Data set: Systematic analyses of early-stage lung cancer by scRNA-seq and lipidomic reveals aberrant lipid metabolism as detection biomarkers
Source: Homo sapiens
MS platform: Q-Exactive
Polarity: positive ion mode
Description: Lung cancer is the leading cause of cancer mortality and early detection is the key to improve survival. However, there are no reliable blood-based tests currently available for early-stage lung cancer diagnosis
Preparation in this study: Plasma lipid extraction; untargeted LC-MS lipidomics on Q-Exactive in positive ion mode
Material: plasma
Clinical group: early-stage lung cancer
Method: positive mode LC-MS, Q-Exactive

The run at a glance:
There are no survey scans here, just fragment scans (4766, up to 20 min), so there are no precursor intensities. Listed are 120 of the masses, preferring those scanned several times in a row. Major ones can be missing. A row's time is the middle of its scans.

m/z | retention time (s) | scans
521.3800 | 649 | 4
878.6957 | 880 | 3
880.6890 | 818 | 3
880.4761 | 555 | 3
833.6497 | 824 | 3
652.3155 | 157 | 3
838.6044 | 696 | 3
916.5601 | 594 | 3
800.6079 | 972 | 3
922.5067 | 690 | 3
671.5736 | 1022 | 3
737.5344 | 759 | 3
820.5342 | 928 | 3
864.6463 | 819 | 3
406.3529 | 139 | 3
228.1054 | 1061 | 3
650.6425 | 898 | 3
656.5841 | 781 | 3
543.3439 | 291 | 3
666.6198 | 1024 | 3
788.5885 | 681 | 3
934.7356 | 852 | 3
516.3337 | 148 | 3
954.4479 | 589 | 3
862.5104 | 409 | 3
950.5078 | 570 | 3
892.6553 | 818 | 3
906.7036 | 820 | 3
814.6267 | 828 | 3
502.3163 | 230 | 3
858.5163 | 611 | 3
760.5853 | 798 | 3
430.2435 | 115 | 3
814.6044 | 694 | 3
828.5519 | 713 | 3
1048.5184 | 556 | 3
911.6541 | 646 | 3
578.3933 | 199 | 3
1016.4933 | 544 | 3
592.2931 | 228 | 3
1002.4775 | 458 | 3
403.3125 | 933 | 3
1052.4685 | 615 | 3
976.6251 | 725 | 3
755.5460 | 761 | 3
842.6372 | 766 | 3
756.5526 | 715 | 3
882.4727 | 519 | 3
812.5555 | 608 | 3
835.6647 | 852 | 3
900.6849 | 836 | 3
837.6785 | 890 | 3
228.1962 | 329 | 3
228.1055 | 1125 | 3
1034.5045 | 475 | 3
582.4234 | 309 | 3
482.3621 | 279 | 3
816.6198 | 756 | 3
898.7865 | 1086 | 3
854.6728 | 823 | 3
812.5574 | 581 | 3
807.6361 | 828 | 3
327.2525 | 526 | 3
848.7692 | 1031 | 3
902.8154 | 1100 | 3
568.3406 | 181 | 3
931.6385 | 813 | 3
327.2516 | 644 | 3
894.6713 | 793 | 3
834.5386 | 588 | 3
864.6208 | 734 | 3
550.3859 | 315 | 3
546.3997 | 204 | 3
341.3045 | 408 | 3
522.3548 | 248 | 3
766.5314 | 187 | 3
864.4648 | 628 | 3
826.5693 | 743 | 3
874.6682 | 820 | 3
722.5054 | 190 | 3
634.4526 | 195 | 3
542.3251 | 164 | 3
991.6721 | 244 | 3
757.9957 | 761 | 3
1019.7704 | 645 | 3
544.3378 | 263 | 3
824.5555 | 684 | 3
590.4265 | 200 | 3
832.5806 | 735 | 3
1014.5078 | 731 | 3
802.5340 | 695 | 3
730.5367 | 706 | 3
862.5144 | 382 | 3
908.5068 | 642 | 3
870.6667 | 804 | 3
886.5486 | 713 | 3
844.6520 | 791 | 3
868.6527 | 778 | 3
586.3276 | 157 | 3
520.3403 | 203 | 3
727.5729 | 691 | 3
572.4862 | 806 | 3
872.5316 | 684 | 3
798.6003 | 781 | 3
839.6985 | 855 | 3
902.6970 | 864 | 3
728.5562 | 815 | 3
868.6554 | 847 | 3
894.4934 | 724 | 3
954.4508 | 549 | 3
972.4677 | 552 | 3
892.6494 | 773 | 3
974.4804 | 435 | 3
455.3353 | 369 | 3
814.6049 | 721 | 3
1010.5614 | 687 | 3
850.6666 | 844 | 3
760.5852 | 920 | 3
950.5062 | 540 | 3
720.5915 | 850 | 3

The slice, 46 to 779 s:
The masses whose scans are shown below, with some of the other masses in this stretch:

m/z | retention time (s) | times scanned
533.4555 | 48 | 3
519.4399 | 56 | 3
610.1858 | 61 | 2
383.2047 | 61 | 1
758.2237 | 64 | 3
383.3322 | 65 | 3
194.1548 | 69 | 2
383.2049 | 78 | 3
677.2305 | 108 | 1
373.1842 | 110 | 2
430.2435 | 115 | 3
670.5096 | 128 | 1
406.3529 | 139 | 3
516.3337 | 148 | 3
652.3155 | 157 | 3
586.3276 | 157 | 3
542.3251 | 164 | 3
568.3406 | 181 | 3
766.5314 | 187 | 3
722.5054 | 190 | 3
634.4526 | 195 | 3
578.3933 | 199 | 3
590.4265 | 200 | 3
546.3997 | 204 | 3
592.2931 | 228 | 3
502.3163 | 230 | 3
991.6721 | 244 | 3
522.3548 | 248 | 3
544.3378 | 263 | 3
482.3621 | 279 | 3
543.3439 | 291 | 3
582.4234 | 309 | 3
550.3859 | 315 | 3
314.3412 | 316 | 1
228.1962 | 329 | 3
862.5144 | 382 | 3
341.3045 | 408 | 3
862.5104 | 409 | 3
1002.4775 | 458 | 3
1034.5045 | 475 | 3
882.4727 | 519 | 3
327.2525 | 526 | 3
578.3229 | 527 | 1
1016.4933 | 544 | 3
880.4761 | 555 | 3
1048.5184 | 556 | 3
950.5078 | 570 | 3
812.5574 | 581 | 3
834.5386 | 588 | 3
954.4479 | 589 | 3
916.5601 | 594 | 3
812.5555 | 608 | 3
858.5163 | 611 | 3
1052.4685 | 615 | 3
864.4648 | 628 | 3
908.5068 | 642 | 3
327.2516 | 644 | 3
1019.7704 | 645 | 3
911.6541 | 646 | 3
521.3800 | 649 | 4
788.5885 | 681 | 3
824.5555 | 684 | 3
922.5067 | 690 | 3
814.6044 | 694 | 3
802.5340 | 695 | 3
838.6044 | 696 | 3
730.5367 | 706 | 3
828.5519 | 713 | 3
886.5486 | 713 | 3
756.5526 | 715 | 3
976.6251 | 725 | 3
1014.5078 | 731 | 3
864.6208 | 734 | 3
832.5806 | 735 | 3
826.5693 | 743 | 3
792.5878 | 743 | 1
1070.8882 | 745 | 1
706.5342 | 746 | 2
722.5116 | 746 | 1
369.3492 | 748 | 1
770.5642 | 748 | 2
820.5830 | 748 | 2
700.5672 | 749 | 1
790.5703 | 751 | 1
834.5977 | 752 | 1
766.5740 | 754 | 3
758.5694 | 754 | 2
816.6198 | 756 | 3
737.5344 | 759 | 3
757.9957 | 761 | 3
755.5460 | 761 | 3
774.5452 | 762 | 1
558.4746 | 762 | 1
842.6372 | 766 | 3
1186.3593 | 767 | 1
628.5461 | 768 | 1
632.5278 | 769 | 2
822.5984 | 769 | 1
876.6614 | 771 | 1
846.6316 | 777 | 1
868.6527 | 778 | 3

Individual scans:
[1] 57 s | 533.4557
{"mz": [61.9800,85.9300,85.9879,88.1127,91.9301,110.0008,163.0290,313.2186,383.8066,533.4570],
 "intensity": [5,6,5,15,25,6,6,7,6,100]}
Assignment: Composition C32H62NaO4+; not identified further. This ion alone may not settle the call.

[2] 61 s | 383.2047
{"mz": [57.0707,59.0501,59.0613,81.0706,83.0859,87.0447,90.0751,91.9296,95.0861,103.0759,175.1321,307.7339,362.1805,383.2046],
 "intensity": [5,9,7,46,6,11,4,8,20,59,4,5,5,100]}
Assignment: Ion formula probably C18H32NaO7+. The call may need more than this one scan.
Peak assignments: 57.0707 C4H9+; 59.0501 C3H7O+; 81.0706 C6H9+; 83.0859 C6H11+; 87.0447 C4H7O2+; 95.0861 C7H11+; 103.0759 C5H11O2+; 383.2046 C18H32NaO7+ precursor
Ranked candidates for C18H32O7 [M+Na]+: Tributyl citrate, CCCCOC(=O)CC(O)(CC(=O)OCCCC)C(=O)OCCCC 0.32; tris(2-methylpropyl) 2-hydroxypropane-1,2,3-tricarboxylate, CC(C)COC(=O)CC(O)(CC(=O)OCC(C)C)C(=O)OCC(C)C 0.05; dibutyl 2-(1-butylperoxyethenyl)-2-hydroxybutanedioate, C=C(OOCCCC)C(O)(CC(=O)OCCCC)C(=O)OCCCC 0.05; not listed 0.58

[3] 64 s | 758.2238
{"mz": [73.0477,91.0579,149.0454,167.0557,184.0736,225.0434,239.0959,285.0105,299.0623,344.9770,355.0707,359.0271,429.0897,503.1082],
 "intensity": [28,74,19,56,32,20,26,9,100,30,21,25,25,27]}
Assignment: Reads as siloxane background ion.

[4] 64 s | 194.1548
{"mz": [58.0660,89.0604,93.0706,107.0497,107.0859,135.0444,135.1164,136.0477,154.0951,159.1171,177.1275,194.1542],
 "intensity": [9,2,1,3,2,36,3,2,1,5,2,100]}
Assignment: Ion C12H20NO+, likely [M+H]+ of C12H19NO; structure open.

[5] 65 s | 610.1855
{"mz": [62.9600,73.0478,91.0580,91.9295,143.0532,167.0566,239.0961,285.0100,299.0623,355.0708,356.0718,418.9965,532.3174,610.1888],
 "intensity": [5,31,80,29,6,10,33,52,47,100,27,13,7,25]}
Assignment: Reads as siloxane background ion.

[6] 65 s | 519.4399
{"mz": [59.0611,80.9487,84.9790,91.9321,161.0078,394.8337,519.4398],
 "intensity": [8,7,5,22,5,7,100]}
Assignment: Composition C31H60NaO4+; not identified further. This ion alone may not settle the call.

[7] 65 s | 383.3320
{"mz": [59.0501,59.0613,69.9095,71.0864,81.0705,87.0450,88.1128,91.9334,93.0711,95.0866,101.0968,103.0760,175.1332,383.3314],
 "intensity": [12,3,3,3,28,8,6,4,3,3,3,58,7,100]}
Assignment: Composition C27H43O+; not identified further. A better scan would help confirm this.

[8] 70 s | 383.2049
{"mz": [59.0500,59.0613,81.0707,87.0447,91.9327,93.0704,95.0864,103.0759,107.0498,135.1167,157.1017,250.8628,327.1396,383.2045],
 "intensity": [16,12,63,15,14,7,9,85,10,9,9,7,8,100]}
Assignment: Ion formula probably C18H32NaO7+. The call may need more than this one scan.
Peak assignments: 59.0500 C3H7O+; 81.0707 C6H9+; 87.0447 C4H7O2+; 93.0704 C7H9+; 95.0864 C7H11+; 103.0759 C5H11O2+; 107.0498 C7H7O+; 135.1167 C10H15+; 157.1017 C12H13+; 383.2045 C18H32NaO7+ precursor
Ranked candidates for C18H32O7 [M+Na]+: Tributyl citrate, CCCCOC(=O)CC(O)(CC(=O)OCCCC)C(=O)OCCCC 0.32; tris(2-methylpropyl) 2-hydroxypropane-1,2,3-tricarboxylate, CC(C)COC(=O)CC(O)(CC(=O)OCC(C)C)C(=O)OCC(C)C 0.05; dibutyl 2-(1-butylperoxyethenyl)-2-hydroxybutanedioate, C=C(OOCCCC)C(O)(CC(=O)OCCCC)C(=O)OCCCC 0.05; not listed 0.58

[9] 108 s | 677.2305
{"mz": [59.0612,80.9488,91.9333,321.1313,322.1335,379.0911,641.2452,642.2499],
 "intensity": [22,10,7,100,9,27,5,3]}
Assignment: Fragments with one fitting formula: 59.0612 C2H7N2+. Candidate ion formulas, none certain: C33H38N2NaO12+ 0.12. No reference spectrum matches.

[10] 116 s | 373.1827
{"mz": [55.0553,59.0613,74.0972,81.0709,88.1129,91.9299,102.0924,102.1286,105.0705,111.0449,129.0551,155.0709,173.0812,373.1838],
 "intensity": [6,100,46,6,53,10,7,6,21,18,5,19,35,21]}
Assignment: Fragments with one fitting formula: 105.0705 C8H9+, 102.1286 C6H16N+, 102.0924 C5H12NO+, 88.1129 C5H14N+, 81.0709 C6H9+, 74.0972 C4H12N+, 59.0613 C2H7N2+, 55.0553 C4H7+. No formula scored well. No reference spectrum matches.

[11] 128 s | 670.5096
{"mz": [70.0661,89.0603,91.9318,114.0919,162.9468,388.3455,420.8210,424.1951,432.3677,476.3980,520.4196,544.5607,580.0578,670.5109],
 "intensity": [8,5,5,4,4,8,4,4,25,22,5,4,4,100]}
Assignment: Fragments with one fitting formula: 89.0603 C4H9O2+, 70.0661 C4H8N+. Possible markers: 89.0603 (polyethylene glycol unit), 70.0661 (proline immonium). Candidate ion formulas, none certain: C34H72NO11+ 0.21. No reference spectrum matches.

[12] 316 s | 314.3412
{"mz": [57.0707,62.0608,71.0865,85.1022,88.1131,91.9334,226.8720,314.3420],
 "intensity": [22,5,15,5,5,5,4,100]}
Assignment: Ion C20H44NO+, likely [M+H]+ of C20H43NO; structure open. A better scan would help confirm this.
Peak assignments: 57.0707 C4H9+; 62.0608 C2H8NO+; 71.0865 C5H11+; 85.1022 C6H13+; 88.1131 C5H14N+; 314.3420 C20H44NO+ precursor

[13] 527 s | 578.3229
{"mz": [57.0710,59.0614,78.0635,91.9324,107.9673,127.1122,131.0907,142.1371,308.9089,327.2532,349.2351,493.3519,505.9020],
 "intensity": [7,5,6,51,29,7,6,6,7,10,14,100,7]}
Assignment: Fragments with one fitting formula: 59.0614 C2H7N2+, 57.0710 C4H9+. No formula scored well. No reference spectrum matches.

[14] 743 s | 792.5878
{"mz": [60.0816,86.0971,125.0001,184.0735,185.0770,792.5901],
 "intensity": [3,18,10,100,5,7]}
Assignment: ether phosphatidylcholine; PC O-38:6; C46H82NO7P; [M+H]+.
Peak assignments: 86.0971 C5H12N+; 125.0001 C2H6O4P+; 792.5901 C46H83NO7P+ precursor

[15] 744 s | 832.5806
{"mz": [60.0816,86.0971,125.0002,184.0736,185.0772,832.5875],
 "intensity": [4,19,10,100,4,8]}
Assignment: Lipid: PC 40:7 (C48H82NO8P, [M+H]+).
Peak assignments: 86.0971 C5H12N+; 125.0002 C2H6O4P+; 832.5875 C48H83NO8P+ precursor

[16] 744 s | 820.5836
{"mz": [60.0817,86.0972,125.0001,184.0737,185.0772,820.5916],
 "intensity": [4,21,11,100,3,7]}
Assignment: Composition C47H83NO8P+; not identified further. Likely class: Glycerophospholipids.
Peak assignments: 86.0972 C5H12N+; 125.0001 C2H6O4P+; 820.5916 C47H83NO8P+ precursor

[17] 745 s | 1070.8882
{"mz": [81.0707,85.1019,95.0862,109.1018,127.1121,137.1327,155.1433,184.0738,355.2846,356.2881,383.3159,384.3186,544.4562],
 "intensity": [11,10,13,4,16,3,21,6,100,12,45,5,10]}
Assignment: Ion formula probably C62H120NO12+.
Peak assignments: 81.0707 C6H9+; 85.1019 C6H13+; 95.0862 C7H11+; 109.1018 C8H13+; 127.1121 C8H15O+; 155.1433 C10H19O+; 355.2846 C21H39O4+; 383.3159 C23H43O4+

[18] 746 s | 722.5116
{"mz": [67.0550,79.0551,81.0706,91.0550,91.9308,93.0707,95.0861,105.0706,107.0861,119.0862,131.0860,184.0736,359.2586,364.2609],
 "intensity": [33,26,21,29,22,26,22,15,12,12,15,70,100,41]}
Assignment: Composition C41H73NO7P+; not identified further. Likely class: Glycerophospholipids.
Peak assignments: 67.0550 C5H7+; 79.0551 C6H7+; 81.0706 C6H9+; 91.0550 C7H7+; 93.0707 C7H9+; 95.0861 C7H11+; 105.0706 C8H9+; 107.0861 C8H11+; 119.0862 C9H11+; 131.0860 C10H11+; 359.2586 C23H35O3+; 364.2609 C18H39NO4P+

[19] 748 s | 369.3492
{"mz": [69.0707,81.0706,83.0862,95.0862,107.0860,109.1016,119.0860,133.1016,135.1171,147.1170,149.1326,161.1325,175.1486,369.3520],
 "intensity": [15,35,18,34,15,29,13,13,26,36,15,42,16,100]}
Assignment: Composition C27H45+; not identified further. Likely class: Steroids and steroid derivatives.
Peak assignments: 69.0707 C5H9+; 81.0706 C6H9+; 83.0862 C6H11+; 95.0862 C7H11+; 107.0860 C8H11+; 109.1016 C8H13+; 119.0860 C9H11+; 133.1016 C10H13+; 135.1171 C10H15+; 147.1170 C11H15+; 149.1326 C11H17+; 161.1325 C12H17+; 175.1486 C13H19+; 369.3520 C27H45+ precursor

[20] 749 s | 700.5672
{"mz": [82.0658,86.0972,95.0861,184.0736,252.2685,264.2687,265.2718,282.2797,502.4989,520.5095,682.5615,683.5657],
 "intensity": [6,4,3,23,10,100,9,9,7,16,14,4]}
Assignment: C40H77NO8, [M+H]+: HexCer 18:1;O2/16:0 or an isomer (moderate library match). Belongs to hexosylceramide.
Peak assignments: 252.2685 C17H34N+; 264.2687 C18H34N+; 282.2797 C18H36NO+; 502.4989 C34H64NO+; 520.5095 C34H66NO2+; 682.5615 C40H76NO7+ loss of H2O

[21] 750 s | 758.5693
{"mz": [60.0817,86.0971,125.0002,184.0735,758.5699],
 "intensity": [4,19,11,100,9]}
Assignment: Lipid: PC 34:2 (C42H80NO8P, [M+H]+).
Peak assignments: 86.0971 C5H12N+; 125.0002 C2H6O4P+; 758.5699 C42H81NO8P+ precursor

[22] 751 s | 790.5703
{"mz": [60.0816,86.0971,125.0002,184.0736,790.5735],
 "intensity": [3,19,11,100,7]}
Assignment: Lipid: PC O-38:7 (C46H80NO7P, [M+H]+). Only the total of carbons and double bonds is known.
Peak assignments: 86.0971 C5H12N+; 125.0002 C2H6O4P+; 790.5735 C46H81NO7P+ precursor

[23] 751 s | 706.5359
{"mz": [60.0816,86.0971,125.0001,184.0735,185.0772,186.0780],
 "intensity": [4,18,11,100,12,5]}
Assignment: Fragments are those of a phosphatidylcholine. Mass fits PC 30:0, C38H76NO8P, as [M+H]+.
Peak assignments: 86.0971 C5H12N+; 125.0001 C2H6O4P+

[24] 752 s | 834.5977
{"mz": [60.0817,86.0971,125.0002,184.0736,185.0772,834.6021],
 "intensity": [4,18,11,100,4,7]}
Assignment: Level 3: PC 40:6 | C48H84NO8P | [M+H]+.
Peak assignments: 60.0817 C3H10N+; 86.0971 C5H12N+; 125.0002 C2H6O4P+; 834.6021 C48H85NO8P+ precursor

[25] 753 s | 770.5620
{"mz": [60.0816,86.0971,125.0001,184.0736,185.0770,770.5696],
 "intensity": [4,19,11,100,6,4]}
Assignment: Ion C43H81NO8P+, likely [M+H]+ of C43H80NO8P; structure open.
Peak assignments: 60.0816 C3H10N+; 86.0971 C5H12N+; 125.0001 C2H6O4P+; 770.5696 C43H81NO8P+ precursor

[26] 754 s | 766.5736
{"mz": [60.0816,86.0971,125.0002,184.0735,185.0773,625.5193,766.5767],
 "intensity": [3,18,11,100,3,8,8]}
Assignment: Lipid: PC O-36:5 (C44H80NO7P, [M+H]+).
Peak assignments: 86.0971 C5H12N+; 125.0002 C2H6O4P+; 766.5767 C44H81NO7P+ precursor

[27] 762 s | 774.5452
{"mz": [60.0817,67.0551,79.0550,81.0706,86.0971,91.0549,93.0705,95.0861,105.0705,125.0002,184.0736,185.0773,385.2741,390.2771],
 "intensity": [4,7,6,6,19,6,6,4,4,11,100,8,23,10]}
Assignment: Composition C45H77NO7P+; not identified further. Likely class: Glycerophospholipids.
Peak assignments: 67.0551 C5H7+; 79.0550 C6H7+; 81.0706 C6H9+; 86.0971 C5H12N+; 91.0549 C7H7+; 93.0705 C7H9+; 95.0861 C7H11+; 125.0002 C2H6O4P+; 390.2771 C20H41NO4P+

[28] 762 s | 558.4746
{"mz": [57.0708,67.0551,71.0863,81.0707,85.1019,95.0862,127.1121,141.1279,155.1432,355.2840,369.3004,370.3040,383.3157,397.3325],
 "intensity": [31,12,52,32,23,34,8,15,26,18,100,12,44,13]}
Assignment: Ion C32H64NO6+, likely [M+NH4]+ of C32H60O6; structure open. Likely class: Glycerolipids.
Peak assignments: 57.0708 C4H9+; 67.0551 C5H7+; 71.0863 C5H11+; 81.0707 C6H9+; 85.1019 C6H13+; 95.0862 C7H11+; 127.1121 C8H15O+; 141.1279 C9H17O+; 155.1432 C10H19O+; 355.2840 C21H39O4+; 369.3004 C22H41O4+; 383.3157 C23H43O4+; 397.3325 C24H45O4+

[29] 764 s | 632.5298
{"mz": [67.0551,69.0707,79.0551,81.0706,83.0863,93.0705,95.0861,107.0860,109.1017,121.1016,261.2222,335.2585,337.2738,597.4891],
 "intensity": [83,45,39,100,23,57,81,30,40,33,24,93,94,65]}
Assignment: Ion formula probably C39H70NO5+.
Peak assignments: 67.0551 C5H7+; 69.0707 C5H9+; 79.0551 C6H7+; 81.0706 C6H9+; 83.0863 C6H11+; 93.0705 C7H9+; 95.0861 C7H11+; 107.0860 C8H11+; 109.1017 C8H13+; 121.1016 C9H13+; 261.2222 C18H29O+; 335.2585 C21H35O3+; 337.2738 C21H37O3+; 597.4891 C39H65O4+ loss of H2O + NH3

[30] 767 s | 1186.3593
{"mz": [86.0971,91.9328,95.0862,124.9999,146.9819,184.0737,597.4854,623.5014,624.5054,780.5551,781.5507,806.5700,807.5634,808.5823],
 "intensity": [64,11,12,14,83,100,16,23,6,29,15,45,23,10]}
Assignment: Fragments with one fitting formula: 95.0862 C7H11+, 86.0971 C5H12N+. No formula scored well. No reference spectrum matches.

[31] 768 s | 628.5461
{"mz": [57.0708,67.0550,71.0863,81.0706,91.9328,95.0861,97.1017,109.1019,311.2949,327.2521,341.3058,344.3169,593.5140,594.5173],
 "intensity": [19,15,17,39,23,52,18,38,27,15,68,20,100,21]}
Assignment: Composition C37H74NO6+; not identified further.
Peak assignments: 57.0708 C4H9+; 67.0550 C5H7+; 71.0863 C5H11+; 81.0706 C6H9+; 95.0861 C7H11+; 97.1017 C7H13+; 109.1019 C8H13+; 311.2949 C20H39O2+; 327.2521 C19H35O4+; 341.3058 C21H41O3+; 344.3169 C20H42NO3+; 593.5140 C37H69O5+ loss of H2O + NH3

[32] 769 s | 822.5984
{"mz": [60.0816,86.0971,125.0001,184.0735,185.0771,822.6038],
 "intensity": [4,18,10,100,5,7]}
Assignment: Composition C47H85NO8P+; not identified further. Likely class: Glycerophospholipids.
Peak assignments: 86.0971 C5H12N+; 125.0001 C2H6O4P+; 822.6038 C47H85NO8P+ precursor

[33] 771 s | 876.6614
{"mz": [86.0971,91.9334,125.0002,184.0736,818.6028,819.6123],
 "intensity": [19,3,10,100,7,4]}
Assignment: Tentatively the lipid PC 40:1;O2 (C48H94NO10P, [M+H]+). A better scan would help confirm this.
Peak assignments: 86.0971 C5H12N+; 125.0002 C2H6O4P+; 819.6123 C45H88O10P+ loss of C3H7N

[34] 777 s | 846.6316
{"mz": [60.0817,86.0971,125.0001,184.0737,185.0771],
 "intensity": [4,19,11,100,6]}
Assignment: Ion C50H89NO7P+, likely [M+H]+ of C50H88NO7P; structure open. A better scan would help confirm this.
Peak assignments: 86.0971 C5H12N+; 125.0001 C2H6O4P+

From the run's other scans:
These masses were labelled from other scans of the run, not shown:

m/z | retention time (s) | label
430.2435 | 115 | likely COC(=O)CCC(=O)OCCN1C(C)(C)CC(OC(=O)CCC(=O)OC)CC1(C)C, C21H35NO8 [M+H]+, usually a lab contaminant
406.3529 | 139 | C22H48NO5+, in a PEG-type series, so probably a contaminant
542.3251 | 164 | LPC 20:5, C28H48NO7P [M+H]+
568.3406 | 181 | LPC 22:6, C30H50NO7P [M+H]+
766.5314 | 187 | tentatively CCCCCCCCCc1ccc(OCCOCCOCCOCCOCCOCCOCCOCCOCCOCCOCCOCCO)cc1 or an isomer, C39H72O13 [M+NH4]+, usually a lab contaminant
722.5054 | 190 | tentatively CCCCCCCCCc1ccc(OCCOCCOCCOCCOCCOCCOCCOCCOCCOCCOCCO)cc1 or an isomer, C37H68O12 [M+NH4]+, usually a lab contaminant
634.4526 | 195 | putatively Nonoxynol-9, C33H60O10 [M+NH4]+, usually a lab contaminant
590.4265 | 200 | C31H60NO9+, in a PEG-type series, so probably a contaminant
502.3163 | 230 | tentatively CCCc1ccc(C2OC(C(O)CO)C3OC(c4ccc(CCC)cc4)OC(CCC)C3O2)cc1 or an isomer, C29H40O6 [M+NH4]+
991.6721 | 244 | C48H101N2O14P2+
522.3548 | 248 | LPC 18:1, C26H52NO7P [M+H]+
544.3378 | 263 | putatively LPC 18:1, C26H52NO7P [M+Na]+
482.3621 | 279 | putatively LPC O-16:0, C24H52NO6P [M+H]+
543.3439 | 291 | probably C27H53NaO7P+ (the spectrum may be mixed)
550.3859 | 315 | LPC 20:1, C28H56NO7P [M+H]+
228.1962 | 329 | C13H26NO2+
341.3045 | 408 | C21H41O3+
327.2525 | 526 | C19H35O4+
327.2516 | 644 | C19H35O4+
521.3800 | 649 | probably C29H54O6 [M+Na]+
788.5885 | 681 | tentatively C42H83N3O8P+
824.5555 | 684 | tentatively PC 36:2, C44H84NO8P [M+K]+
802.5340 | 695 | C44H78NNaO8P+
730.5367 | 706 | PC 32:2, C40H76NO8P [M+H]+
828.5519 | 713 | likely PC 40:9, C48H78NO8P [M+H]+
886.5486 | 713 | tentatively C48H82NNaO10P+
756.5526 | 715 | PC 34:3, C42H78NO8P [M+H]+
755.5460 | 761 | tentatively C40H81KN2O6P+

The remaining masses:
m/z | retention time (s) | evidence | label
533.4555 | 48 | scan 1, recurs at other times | probably C32H62NaO4+ (perhaps background, or a peak's tail)
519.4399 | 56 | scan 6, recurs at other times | probably C31H60NaO4+ (perhaps background, or a peak's tail)
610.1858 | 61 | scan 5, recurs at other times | probably a siloxane background ion (perhaps background, or a peak's tail)
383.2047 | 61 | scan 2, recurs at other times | tentatively C18H32NaO7+ (perhaps background, or a peak's tail)
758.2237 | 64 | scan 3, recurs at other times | probably a siloxane background ion (perhaps background, or a peak's tail)
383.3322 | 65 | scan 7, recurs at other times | probably C27H43O+ (perhaps background, or a peak's tail)
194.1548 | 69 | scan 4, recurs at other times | probably C12H19NO [M+H]+ (perhaps background, or a peak's tail)
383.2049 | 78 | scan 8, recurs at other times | tentatively C18H32NaO7+ (perhaps background, or a peak's tail)
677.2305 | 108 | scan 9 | no label
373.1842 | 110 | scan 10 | no label
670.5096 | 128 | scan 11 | no label
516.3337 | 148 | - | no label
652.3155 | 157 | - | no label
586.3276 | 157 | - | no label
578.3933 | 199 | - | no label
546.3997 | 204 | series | probably a PEG-type polymer or detergent, one of a series with steps of C2H4O
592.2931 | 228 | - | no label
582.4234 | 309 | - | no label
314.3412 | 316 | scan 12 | probably C20H43NO [M+H]+
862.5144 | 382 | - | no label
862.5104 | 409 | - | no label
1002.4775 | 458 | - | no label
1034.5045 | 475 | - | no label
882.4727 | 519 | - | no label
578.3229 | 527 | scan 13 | no label
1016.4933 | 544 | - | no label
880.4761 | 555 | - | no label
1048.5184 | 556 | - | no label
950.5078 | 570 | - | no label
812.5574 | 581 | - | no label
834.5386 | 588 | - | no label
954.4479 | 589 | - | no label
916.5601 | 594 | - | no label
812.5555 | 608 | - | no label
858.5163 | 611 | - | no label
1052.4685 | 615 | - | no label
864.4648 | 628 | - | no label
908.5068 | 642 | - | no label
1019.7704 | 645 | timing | probably [2M+Na]+ of the molecule that gives 521.3800 (C29H54O6)
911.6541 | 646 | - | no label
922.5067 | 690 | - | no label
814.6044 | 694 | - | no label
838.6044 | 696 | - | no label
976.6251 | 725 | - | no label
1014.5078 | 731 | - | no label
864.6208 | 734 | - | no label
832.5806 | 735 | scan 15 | PC 40:7, C48H82NO8P [M+H]+
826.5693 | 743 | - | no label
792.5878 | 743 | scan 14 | PC O-38:6, C46H82NO7P [M+H]+
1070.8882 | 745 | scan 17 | tentatively C62H120NO12+
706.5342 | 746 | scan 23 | PC 30:0, C38H76NO8P [M+H]+
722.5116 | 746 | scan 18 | C41H73NO7P+
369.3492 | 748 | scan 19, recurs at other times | C27H45+ (perhaps background, or a peak's tail)
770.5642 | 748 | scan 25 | probably C43H80NO8P [M+H]+
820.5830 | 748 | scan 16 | C47H83NO8P+
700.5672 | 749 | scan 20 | tentatively HexCer 18:1;O2/16:0 or an isomer, C40H77NO8 [M+H]+
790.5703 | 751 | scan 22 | PC O-38:7, C46H80NO7P [M+H]+
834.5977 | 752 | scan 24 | PC 40:6, C48H84NO8P [M+H]+
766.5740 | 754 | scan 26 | PC O-36:5, C44H80NO7P [M+H]+
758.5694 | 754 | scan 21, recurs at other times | PC 34:2, C42H80NO8P [M+H]+ (perhaps background, or a peak's tail)
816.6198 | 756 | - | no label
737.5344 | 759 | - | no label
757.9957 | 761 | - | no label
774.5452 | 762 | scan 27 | C45H77NO7P+
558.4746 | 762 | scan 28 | probably C32H60O6 [M+NH4]+
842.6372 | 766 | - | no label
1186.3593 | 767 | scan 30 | no label
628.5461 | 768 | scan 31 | C37H74NO6+
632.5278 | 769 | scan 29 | tentatively C39H70NO5+
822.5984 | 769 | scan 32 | C47H85NO8P+
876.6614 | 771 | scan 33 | tentatively PC 40:1;O2, C48H94NO10P [M+H]+
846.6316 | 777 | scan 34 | probably C50H88NO7P [M+H]+
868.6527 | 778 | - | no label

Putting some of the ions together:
- At 649 s, 2 masses probably come from one molecule, C29H54O6: 521.3800 [M+Na]+ and 1019.7704 [2M+Na]+.